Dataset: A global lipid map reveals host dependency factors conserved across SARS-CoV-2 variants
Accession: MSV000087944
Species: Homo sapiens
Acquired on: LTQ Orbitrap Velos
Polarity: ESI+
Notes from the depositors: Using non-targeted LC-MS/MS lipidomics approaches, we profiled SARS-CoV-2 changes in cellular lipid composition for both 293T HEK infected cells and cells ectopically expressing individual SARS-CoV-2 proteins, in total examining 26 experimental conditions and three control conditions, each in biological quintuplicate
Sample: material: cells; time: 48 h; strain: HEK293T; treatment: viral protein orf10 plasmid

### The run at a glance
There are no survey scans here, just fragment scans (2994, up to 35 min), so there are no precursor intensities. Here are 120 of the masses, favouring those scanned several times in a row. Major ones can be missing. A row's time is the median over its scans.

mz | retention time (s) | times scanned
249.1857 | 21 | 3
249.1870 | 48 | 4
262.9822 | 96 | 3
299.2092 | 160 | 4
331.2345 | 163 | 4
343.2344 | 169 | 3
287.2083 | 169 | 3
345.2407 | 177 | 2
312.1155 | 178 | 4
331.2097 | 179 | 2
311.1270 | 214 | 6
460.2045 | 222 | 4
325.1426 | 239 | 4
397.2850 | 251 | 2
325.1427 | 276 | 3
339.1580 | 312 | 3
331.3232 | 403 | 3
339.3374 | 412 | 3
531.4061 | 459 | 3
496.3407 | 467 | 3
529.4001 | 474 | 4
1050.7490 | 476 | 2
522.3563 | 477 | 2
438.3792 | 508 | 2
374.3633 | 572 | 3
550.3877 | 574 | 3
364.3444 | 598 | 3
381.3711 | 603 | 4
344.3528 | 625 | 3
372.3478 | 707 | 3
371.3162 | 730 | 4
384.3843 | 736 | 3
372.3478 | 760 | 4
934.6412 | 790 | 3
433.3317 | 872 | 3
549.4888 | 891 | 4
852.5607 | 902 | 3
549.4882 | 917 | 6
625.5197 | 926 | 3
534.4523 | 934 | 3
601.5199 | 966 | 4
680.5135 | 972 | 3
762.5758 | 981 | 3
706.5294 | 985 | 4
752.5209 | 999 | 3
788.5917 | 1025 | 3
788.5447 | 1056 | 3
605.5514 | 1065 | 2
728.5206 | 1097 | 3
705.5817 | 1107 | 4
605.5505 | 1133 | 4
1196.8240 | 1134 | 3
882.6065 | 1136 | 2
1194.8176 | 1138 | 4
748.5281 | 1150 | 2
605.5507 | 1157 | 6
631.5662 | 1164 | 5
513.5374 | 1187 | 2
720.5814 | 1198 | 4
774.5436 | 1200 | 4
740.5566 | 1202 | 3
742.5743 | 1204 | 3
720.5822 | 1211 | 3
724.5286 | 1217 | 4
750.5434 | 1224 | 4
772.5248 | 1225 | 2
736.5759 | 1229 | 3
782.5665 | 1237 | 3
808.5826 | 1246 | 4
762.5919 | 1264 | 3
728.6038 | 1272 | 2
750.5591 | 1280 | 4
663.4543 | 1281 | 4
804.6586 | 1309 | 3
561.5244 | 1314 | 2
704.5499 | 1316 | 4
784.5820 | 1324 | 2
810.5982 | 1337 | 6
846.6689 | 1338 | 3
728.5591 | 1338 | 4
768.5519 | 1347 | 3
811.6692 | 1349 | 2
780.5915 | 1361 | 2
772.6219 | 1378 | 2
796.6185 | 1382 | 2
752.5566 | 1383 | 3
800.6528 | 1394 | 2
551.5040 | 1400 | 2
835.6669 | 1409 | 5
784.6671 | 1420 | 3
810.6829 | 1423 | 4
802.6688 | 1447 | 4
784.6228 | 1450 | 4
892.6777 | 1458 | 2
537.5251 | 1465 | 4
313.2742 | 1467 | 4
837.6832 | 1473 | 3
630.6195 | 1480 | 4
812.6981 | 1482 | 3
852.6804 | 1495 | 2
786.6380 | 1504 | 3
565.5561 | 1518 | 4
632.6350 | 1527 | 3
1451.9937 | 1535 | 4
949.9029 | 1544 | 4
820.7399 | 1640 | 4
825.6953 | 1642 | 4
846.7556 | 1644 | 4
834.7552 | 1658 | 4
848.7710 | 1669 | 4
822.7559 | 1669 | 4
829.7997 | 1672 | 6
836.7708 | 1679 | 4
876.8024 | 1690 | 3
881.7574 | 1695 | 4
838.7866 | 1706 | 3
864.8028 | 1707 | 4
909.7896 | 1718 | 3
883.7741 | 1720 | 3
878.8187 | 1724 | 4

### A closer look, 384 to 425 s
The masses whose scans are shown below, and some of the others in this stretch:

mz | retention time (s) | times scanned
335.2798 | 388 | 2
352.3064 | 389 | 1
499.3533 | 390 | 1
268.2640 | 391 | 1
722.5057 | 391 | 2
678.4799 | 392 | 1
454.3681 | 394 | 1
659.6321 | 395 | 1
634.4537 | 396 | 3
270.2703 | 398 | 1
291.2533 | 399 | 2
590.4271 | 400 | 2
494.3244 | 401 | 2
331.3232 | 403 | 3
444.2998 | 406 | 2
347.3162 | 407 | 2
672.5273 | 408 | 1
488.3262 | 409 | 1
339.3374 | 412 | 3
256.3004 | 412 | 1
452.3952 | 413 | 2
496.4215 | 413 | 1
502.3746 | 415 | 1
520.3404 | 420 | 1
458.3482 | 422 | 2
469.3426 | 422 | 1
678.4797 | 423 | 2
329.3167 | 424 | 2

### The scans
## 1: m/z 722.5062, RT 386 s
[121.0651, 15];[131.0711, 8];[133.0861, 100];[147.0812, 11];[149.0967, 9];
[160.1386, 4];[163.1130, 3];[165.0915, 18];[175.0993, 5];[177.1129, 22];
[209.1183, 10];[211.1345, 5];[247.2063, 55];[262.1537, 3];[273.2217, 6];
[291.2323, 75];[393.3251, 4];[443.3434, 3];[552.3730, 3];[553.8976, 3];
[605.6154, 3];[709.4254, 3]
[M+NH4]+ of C37H68O12; a weak lead is CCCCCCCCCc1ccc(OCCOCCOCCOCCOCCOCCOCCOCCOCCOCCOCCO)cc1 or something close to it. Confidence 0.53. Likely class: Phenol ethers.
Structure candidates for C37H68O12 [M+NH4]+, most likely first:
39% CCCCCCCCCc1ccc(OCCOCCOCCOCCOCCOCCOCCOCCOCCOCCOCCO)cc1
5% CCCCCCC(C)(C)c1ccc(OCCOCCOCCOCCOCCOCCOCCOCCOCCOCCOCCO)cc1
5% CCC(C)CCC(CC)c1ccc(OCCOCCOCCOCCOCCOCCOCCOCCOCCOCCOCCO)cc1
4% CCCCCC(C)(CC)c1ccc(OCCOCCOCCOCCOCCOCCOCCOCCOCCOCCOCCO)cc1
47% none of these
Assigned peaks:
121.0651 = C8H9O+
131.0711 = C6H11O3+
133.0861 = C6H13O3+
147.0812 = C10H11O+
149.0967 = C10H13O+
165.0915 = C10H13O2+
177.1129 = C8H17O4+
209.1183 = C12H17O3+
247.2063 = C17H27O+
273.2217 = C19H29O+
291.2323 = C19H31O2+

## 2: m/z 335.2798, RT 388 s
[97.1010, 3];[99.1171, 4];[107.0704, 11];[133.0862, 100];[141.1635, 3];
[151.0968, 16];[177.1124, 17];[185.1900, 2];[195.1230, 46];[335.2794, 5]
[M+H]+ of C18H38O5; a weak lead is 2-[2-[2-(2-decoxyethoxy)ethoxy]ethoxy]ethanol, CCCCCCCCCCOCCOCCOCCOCCO or something close to it. Confidence 0.63. Likely class: Organooxygen compounds.
Assigned peaks:
107.0704 = C4H11O3+
151.0968 = C6H15O4+
195.1230 = C8H19O5+
335.2794 = precursor

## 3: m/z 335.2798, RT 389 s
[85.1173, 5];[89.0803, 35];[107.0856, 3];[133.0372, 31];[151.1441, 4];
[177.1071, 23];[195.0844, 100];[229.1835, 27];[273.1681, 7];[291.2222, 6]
Ion formula C18H39O5+; adduct and structure open. This scan alone may not settle the call. Some main peaks are unassigned, so the spectrum may be mixed.

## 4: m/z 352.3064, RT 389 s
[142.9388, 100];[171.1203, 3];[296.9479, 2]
Ion formula probably C18H42NO5+. Another ion of the same compound would help confirm this. Some main peaks are unassigned, so the spectrum may be mixed.

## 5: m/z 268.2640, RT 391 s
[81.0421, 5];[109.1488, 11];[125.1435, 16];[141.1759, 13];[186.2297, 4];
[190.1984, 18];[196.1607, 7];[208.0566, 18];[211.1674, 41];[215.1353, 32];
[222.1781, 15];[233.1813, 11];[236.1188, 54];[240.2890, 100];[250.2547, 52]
Ion formula probably C17H34NO+. This scan alone may not settle the call. Some main peaks are unassigned, so the spectrum may be mixed.

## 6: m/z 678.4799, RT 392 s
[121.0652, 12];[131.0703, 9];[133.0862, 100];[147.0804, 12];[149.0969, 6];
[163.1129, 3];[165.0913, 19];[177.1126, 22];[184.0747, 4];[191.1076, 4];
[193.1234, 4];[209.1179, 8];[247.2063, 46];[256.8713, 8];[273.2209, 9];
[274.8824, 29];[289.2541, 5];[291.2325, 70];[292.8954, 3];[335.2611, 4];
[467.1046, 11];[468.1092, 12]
[M+NH4]+ of C35H64O11; a weak lead is CCCCCCCCCc1ccc(OCCOCCOCCOCCOCCOCCOCCOCCOCCOCCO)cc1 or something close to it. Confidence 0.52. Likely class: Phenol ethers.
Structure candidates for C35H64O11 [M+NH4]+, most likely first:
34% CCCCCCCCCc1ccc(OCCOCCOCCOCCOCCOCCOCCOCCOCCOCCO)cc1
6% CC(C)CC(C)CC(C)c1ccc(OCCOCCOCCOCCOCCOCCOCCOCCOCCOCCO)cc1
6% CCC(C)CCC(CC)c1ccc(OCCOCCOCCOCCOCCOCCOCCOCCOCCOCCO)cc1
4% CCCCCCC(C)(C)c1ccc(OCCOCCOCCOCCOCCOCCOCCOCCOCCOCCO)cc1
3% CC(C)CCCCCCc1ccc(OCCOCCOCCOCCOCCOCCOCCOCCOCCOCCO)cc1
47% none of these
Assigned peaks:
121.0652 = C8H9O+
131.0703 = C6H11O3+
133.0862 = C6H13O3+
147.0804 = C10H11O+
149.0969 = C10H13O+
165.0913 = C10H13O2+
177.1126 = C8H17O4+
191.1076 = C12H15O2+
193.1234 = C12H17O2+
209.1179 = C12H17O3+
247.2063 = C17H27O+
273.2209 = C19H29O+
291.2325 = C19H31O2+

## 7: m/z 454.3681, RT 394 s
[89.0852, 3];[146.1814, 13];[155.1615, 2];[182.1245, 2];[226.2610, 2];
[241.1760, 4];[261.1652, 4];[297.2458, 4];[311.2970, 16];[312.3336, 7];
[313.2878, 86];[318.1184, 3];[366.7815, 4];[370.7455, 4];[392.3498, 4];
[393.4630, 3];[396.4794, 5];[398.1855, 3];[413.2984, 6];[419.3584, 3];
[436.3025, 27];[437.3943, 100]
Ion formula probably C30H48NO2+. This scan alone may not settle the call. Some main peaks are unassigned, so the spectrum may be mixed.

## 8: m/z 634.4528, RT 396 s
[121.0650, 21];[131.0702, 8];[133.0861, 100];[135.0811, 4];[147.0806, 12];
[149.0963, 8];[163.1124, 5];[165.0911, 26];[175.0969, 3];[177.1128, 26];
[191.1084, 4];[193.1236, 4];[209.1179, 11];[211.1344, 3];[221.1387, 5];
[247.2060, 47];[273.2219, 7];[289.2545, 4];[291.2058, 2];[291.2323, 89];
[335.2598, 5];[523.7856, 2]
Tentatively Nonoxynol-9, CCCCCCCCCc1ccc(OCCOCCOCCOCCOCCOCCOCCOCCOCCO)cc1 (C33H60O10, [M+NH4]+). Confidence 0.51. Likely class: Phenol ethers.
Structure candidates for C33H60O10 [M+NH4]+, most likely first:
51% Nonoxynol-9, CCCCCCCCCc1ccc(OCCOCCOCCOCCOCCOCCOCCOCCOCCO)cc1
7% CCC(C)CCC(CC)c1ccc(OCCOCCOCCOCCOCCOCCOCCOCCOCCO)cc1
6% CCC(C)CC(C)(CC)c1ccc(OCCOCCOCCOCCOCCOCCOCCOCCOCCO)cc1
5% CCCCCCC(C)(C)c1ccc(OCCOCCOCCOCCOCCOCCOCCOCCOCCO)cc1
31% none of these
Assigned peaks:
121.0650 = C8H9O+
131.0702 = C6H11O3+
133.0861 = C6H13O3+
147.0806 = C10H11O+
149.0963 = C10H13O+
163.1124 = C11H15O+
165.0911 = C10H13O2+
177.1128 = C8H17O4+
209.1179 = C12H17O3+
221.1387 = C10H21O5+
247.2060 = C17H27O+
273.2219 = C19H29O+
291.2323 = C19H31O2+

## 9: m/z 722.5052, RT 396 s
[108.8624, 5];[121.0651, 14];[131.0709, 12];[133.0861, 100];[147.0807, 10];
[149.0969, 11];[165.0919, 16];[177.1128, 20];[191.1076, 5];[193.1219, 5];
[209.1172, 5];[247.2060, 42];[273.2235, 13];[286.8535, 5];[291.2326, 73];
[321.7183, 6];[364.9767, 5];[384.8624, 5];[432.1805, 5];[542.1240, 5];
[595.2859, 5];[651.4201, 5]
[M+NH4]+ of C37H68O12; a weak lead is CCCCCCCCCc1ccc(OCCOCCOCCOCCOCCOCCOCCOCCOCCOCCOCCO)cc1 or something close to it. Confidence 0.52. Likely class: Phenol ethers.
Structure candidates for C37H68O12 [M+NH4]+, most likely first:
39% CCCCCCCCCc1ccc(OCCOCCOCCOCCOCCOCCOCCOCCOCCOCCOCCO)cc1
5% CCCCCCC(C)(C)c1ccc(OCCOCCOCCOCCOCCOCCOCCOCCOCCOCCOCCO)cc1
5% CCC(C)CCC(CC)c1ccc(OCCOCCOCCOCCOCCOCCOCCOCCOCCOCCOCCO)cc1
4% CCCCCC(C)(CC)c1ccc(OCCOCCOCCOCCOCCOCCOCCOCCOCCOCCOCCO)cc1
47% none of these
Assigned peaks:
121.0651 = C8H9O+
131.0709 = C6H11O3+
133.0861 = C6H13O3+
147.0807 = C10H11O+
149.0969 = C10H13O+
165.0919 = C10H13O2+
177.1128 = C8H17O4+
191.1076 = C12H15O2+
193.1219 = C12H17O2+
209.1172 = C12H17O3+
247.2060 = C17H27O+
291.2326 = C19H31O2+

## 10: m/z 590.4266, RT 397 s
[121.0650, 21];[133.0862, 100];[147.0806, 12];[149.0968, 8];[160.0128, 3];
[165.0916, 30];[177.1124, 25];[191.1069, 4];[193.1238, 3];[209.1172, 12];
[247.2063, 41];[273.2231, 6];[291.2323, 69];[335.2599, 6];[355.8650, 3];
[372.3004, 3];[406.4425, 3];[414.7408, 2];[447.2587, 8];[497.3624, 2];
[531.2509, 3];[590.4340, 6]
[M+NH4]+ of C31H56O9; a weak lead is CCCCCCCCCc1ccc(OCCOCCOCCOCCOCCOCCOCCOCCO)cc1 or something close to it. Confidence 0.52.
Structure candidates for C31H56O9 [M+NH4]+, most likely first:
29% CCCCCCCCCc1ccc(OCCOCCOCCOCCOCCOCCOCCOCCO)cc1
4% CCC(C)CCC(CC)c1ccc(OCCOCCOCCOCCOCCOCCOCCOCCO)cc1
4% CCCCCCC(C)(C)c1ccc(OCCOCCOCCOCCOCCOCCOCCOCCO)cc1
3% CCCCC(CCCC)c1ccc(OCCOCCOCCOCCOCCOCCOCCOCCO)cc1
60% none of these
Assigned peaks:
121.0650 = C8H9O+
147.0806 = C10H11O+
149.0968 = C10H13O+
165.0916 = C10H13O2+
191.1069 = C12H15O2+
209.1172 = C12H17O3+
247.2063 = C17H27O+
291.2323 = C19H31O2+
447.2587 = C22H39O9+
590.4340 = precursor

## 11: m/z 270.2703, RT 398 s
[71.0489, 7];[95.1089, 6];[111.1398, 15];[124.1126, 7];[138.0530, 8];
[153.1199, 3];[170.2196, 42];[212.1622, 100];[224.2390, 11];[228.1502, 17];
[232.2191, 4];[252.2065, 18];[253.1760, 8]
Unassigned.

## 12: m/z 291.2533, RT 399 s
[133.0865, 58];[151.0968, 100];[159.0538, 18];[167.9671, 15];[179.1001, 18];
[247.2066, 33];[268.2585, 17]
C16H35O4+; most likely C16H34O4 as [M+H]+. No structure assigned. This scan alone may not settle the call. Confidence 0.81.
Structure candidates for C16H34O4 [M+H]+, most likely first:
21% 2-[2-(2-decoxyethoxy)ethoxy]ethanol, CCCCCCCCCCOCCOCCOCCO
3% 2-[2-(2-decan-5-yloxyethoxy)ethoxy]ethanol, CCCCCC(CCCC)OCCOCCOCCO
76% none of these
Assigned peaks:
151.0968 = C6H15O4+

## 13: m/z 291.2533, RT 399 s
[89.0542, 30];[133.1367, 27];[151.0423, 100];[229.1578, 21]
Ion formula probably C16H35O4+. This scan alone may not settle the call. Some main peaks are unassigned, so the spectrum may be mixed.

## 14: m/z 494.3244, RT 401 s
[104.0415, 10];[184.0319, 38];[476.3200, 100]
Ion formula probably C24H49NO7P+.

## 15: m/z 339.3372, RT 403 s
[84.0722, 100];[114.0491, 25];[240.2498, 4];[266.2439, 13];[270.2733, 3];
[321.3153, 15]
Ion formula C21H43N2O+; adduct and structure open. This scan alone may not settle the call. Some main peaks are unassigned, so the spectrum may be mixed.

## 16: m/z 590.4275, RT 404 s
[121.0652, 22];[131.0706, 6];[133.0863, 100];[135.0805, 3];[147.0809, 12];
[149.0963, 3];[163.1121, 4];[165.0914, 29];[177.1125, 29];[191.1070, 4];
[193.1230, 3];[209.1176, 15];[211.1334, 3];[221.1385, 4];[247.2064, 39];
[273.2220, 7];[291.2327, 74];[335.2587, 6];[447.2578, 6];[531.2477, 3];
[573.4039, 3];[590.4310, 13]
[M+NH4]+ of C31H56O9; a weak lead is CCCCCCCCCc1ccc(OCCOCCOCCOCCOCCOCCOCCOCCO)cc1 or something close to it. Confidence 0.52. Likely class: Phenol ethers.
Structure candidates for C31H56O9 [M+NH4]+, most likely first:
40% CCCCCCCCCc1ccc(OCCOCCOCCOCCOCCOCCOCCOCCO)cc1
8% CCCCCCC(C)(C)c1ccc(OCCOCCOCCOCCOCCOCCOCCOCCO)cc1
4% CCCCC(CCCC)c1ccc(OCCOCCOCCOCCOCCOCCOCCOCCO)cc1
4% CCC(C)CCC(CC)c1ccc(OCCOCCOCCOCCOCCOCCOCCOCCO)cc1
44% none of these
Assigned peaks:
121.0652 = C8H9O+
131.0706 = C6H11O3+
147.0809 = C10H11O+
165.0914 = C10H13O2+
191.1070 = C12H15O2+
209.1176 = C12H17O3+
247.2064 = C17H27O+
273.2220 = C19H29O+
291.2327 = C19H31O2+
590.4310 = precursor

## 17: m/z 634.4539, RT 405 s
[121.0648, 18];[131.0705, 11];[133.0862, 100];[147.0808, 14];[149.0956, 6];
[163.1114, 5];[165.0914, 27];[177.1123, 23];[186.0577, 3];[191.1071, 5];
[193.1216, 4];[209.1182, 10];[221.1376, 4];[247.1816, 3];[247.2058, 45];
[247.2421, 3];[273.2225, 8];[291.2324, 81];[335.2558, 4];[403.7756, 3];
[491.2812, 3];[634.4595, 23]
Tentatively Nonoxynol-9, CCCCCCCCCc1ccc(OCCOCCOCCOCCOCCOCCOCCOCCOCCO)cc1 (C33H60O10, [M+NH4]+). Confidence 0.52. Likely class: Phenol ethers.
Structure candidates for C33H60O10 [M+NH4]+, most likely first:
52% Nonoxynol-9, CCCCCCCCCc1ccc(OCCOCCOCCOCCOCCOCCOCCOCCOCCO)cc1
7% CCC(C)CCC(CC)c1ccc(OCCOCCOCCOCCOCCOCCOCCOCCOCCO)cc1
6% CCC(C)CC(C)(CC)c1ccc(OCCOCCOCCOCCOCCOCCOCCOCCOCCO)cc1
5% CCCCCCC(C)(C)c1ccc(OCCOCCOCCOCCOCCOCCOCCOCCOCCO)cc1
30% none of these
Assigned peaks:
121.0648 = C8H9O+
131.0705 = C6H11O3+
133.0862 = C6H13O3+
147.0808 = C10H11O+
149.0956 = C10H13O+
163.1114 = C11H15O+
165.0914 = C10H13O2+
177.1123 = C8H17O4+
191.1071 = C12H15O2+
209.1182 = C12H17O3+
247.2058 = C17H27O+
273.2225 = C19H29O+
291.2324 = C19H31O2+
634.4595 = precursor

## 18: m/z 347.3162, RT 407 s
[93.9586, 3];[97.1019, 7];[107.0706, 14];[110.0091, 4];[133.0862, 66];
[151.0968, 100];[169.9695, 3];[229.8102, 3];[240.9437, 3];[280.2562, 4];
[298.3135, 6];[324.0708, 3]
[M+H]+ of C20H42O4; a weak lead is 2-[2-(2-tetradecoxyethoxy)ethoxy]ethanol, CCCCCCCCCCCCCCOCCOCCOCCO or something close to it. Confidence 0.52. Likely class: Organooxygen compounds.
Structure candidates for C20H42O4 [M+H]+, most likely first:
41% 2-[2-(2-tetradecoxyethoxy)ethoxy]ethanol, CCCCCCCCCCCCCCOCCOCCOCCO
59% none of these
Assigned peaks:
97.1019 = C7H13+
107.0706 = C4H11O3+
151.0968 = C6H15O4+

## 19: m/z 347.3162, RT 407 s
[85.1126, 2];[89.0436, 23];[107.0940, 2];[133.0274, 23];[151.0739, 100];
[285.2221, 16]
Ion formula C20H43O4+; adduct and structure open. This scan alone may not settle the call.

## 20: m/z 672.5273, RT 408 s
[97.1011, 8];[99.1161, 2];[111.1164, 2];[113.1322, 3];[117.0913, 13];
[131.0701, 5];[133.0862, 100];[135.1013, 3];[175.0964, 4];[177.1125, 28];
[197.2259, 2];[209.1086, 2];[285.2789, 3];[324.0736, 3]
[M+NH4]+ of C34H70O11; a weak lead is CCCCCCCCCCCCCCOCCOCCOCCOCCOCCOCCOCCOCCOCCOCCO or something close to it. Confidence 0.52. Likely class: Organooxygen compounds.
Structure candidates for C34H70O11 [M+NH4]+, most likely first:
30% CCCCCCCCCCCCCCOCCOCCOCCOCCOCCOCCOCCOCCOCCOCCO
70% none of these
Assigned peaks:
97.1011 = C7H13+
117.0913 = C6H13O2+
131.0701 = C6H11O3+
133.0862 = C6H13O3+
177.1125 = C8H17O4+

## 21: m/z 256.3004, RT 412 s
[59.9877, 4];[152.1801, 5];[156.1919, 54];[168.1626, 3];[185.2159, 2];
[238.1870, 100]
Ion formula probably C17H38N+. Some main peaks are unassigned, so the spectrum may be mixed.

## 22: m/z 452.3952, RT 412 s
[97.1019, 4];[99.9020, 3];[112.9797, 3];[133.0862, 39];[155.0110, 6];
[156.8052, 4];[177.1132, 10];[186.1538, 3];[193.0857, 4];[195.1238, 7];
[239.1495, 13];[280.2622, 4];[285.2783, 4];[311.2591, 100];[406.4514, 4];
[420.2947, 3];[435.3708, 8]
Ion formula C24H54NO6+; adduct and structure open. Some main peaks are unassigned, so the spectrum may be mixed.

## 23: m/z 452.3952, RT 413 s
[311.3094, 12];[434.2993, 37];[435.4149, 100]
Ion formula C24H54NO6+; adduct and structure open. This scan alone may not settle the call. Some main peaks are unassigned, so the spectrum may be mixed.

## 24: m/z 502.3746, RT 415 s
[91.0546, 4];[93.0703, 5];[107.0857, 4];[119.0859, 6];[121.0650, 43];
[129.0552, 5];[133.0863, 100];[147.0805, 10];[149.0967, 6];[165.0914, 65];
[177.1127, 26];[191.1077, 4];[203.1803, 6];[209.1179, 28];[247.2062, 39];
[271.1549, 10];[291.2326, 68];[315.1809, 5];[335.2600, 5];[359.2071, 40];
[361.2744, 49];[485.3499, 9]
[M+NH4]+ of C27H48O7; a weak lead is CCCCCCCCCc1ccc(OCCOCCOCCOCCOCCOCCO)cc1 or something close to it. Confidence 0.51.
Structure candidates for C27H48O7 [M+NH4]+, most likely first:
21% CCCCCCCCCc1ccc(OCCOCCOCCOCCOCCOCCO)cc1
9% CCCCCCC(C)(C)c1ccc(OCCOCCOCCOCCOCCOCCO)cc1
70% none of these
Assigned peaks:
93.0703 = C7H9+
119.0859 = C9H11+
121.0650 = C8H9O+
129.0552 = C6H9O3+
147.0805 = C10H11O+
149.0967 = C10H13O+
165.0914 = C10H13O2+
191.1077 = C12H15O2+
203.1803 = C15H23+
209.1179 = C12H17O3+
247.2062 = C17H27O+
271.1549 = C14H23O5+
315.1809 = C16H27O6+
359.2071 = C18H31O7+

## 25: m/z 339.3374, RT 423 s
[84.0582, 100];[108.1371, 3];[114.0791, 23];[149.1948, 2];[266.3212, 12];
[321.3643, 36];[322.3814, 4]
Ion formula C21H43N2O+; adduct and structure open. This scan alone may not settle the call.

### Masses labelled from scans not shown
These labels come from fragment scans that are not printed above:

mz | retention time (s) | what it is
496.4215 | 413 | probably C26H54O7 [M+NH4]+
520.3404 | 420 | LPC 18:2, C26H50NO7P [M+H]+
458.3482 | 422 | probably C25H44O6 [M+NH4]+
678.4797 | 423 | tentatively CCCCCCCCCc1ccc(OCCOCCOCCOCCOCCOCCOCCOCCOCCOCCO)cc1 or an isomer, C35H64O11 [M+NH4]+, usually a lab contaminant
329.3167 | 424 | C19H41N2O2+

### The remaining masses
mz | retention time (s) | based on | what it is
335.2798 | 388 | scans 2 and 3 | tentatively 2-[2-[2-(2-decoxyethoxy)ethoxy]ethoxy]ethanol or an isomer, C18H38O5 [M+H]+, usually a lab contaminant
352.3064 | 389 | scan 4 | tentatively C18H42NO5+ (the spectrum may be mixed)
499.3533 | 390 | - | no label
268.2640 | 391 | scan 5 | tentatively C17H34NO+ (the spectrum may be mixed)
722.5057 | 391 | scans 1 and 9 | tentatively CCCCCCCCCc1ccc(OCCOCCOCCOCCOCCOCCOCCOCCOCCOCCOCCO)cc1 or an isomer, C37H68O12 [M+NH4]+, usually a lab contaminant
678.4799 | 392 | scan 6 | tentatively CCCCCCCCCc1ccc(OCCOCCOCCOCCOCCOCCOCCOCCOCCOCCO)cc1 or an isomer, C35H64O11 [M+NH4]+, usually a lab contaminant
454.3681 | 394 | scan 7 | tentatively C30H48NO2+ (the spectrum may be mixed)
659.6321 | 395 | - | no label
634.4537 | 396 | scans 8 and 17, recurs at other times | tentatively Nonoxynol-9, C33H60O10 [M+NH4]+, usually a lab contaminant (perhaps background, or a peak's tail)
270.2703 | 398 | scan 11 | no label
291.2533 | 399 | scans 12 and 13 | probably C16H34O4 [M+H]+
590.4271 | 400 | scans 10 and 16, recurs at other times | tentatively CCCCCCCCCc1ccc(OCCOCCOCCOCCOCCOCCOCCOCCO)cc1 or an isomer, C31H56O9 [M+NH4]+, usually a lab contaminant (perhaps background, or a peak's tail)
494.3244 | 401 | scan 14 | tentatively C24H49NO7P+
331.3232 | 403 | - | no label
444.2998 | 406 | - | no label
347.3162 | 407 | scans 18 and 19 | tentatively 2-[2-(2-tetradecoxyethoxy)ethoxy]ethanol or an isomer, C20H42O4 [M+H]+, usually a lab contaminant
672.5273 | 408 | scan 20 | tentatively CCCCCCCCCCCCCCOCCOCCOCCOCCOCCOCCOCCOCCOCCOCCO or an isomer, C34H70O11 [M+NH4]+, usually a lab contaminant
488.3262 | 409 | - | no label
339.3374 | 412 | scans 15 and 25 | probably C21H43N2O+ (the spectrum may be mixed)
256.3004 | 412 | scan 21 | tentatively C17H38N+ (the spectrum may be mixed)
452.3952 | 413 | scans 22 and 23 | probably C24H54NO6+ (the spectrum may be mixed)
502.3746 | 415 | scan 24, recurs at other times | tentatively CCCCCCCCCc1ccc(OCCOCCOCCOCCOCCOCCO)cc1 or an isomer, C27H48O7 [M+NH4]+, usually a lab contaminant (perhaps background, or a peak's tail)
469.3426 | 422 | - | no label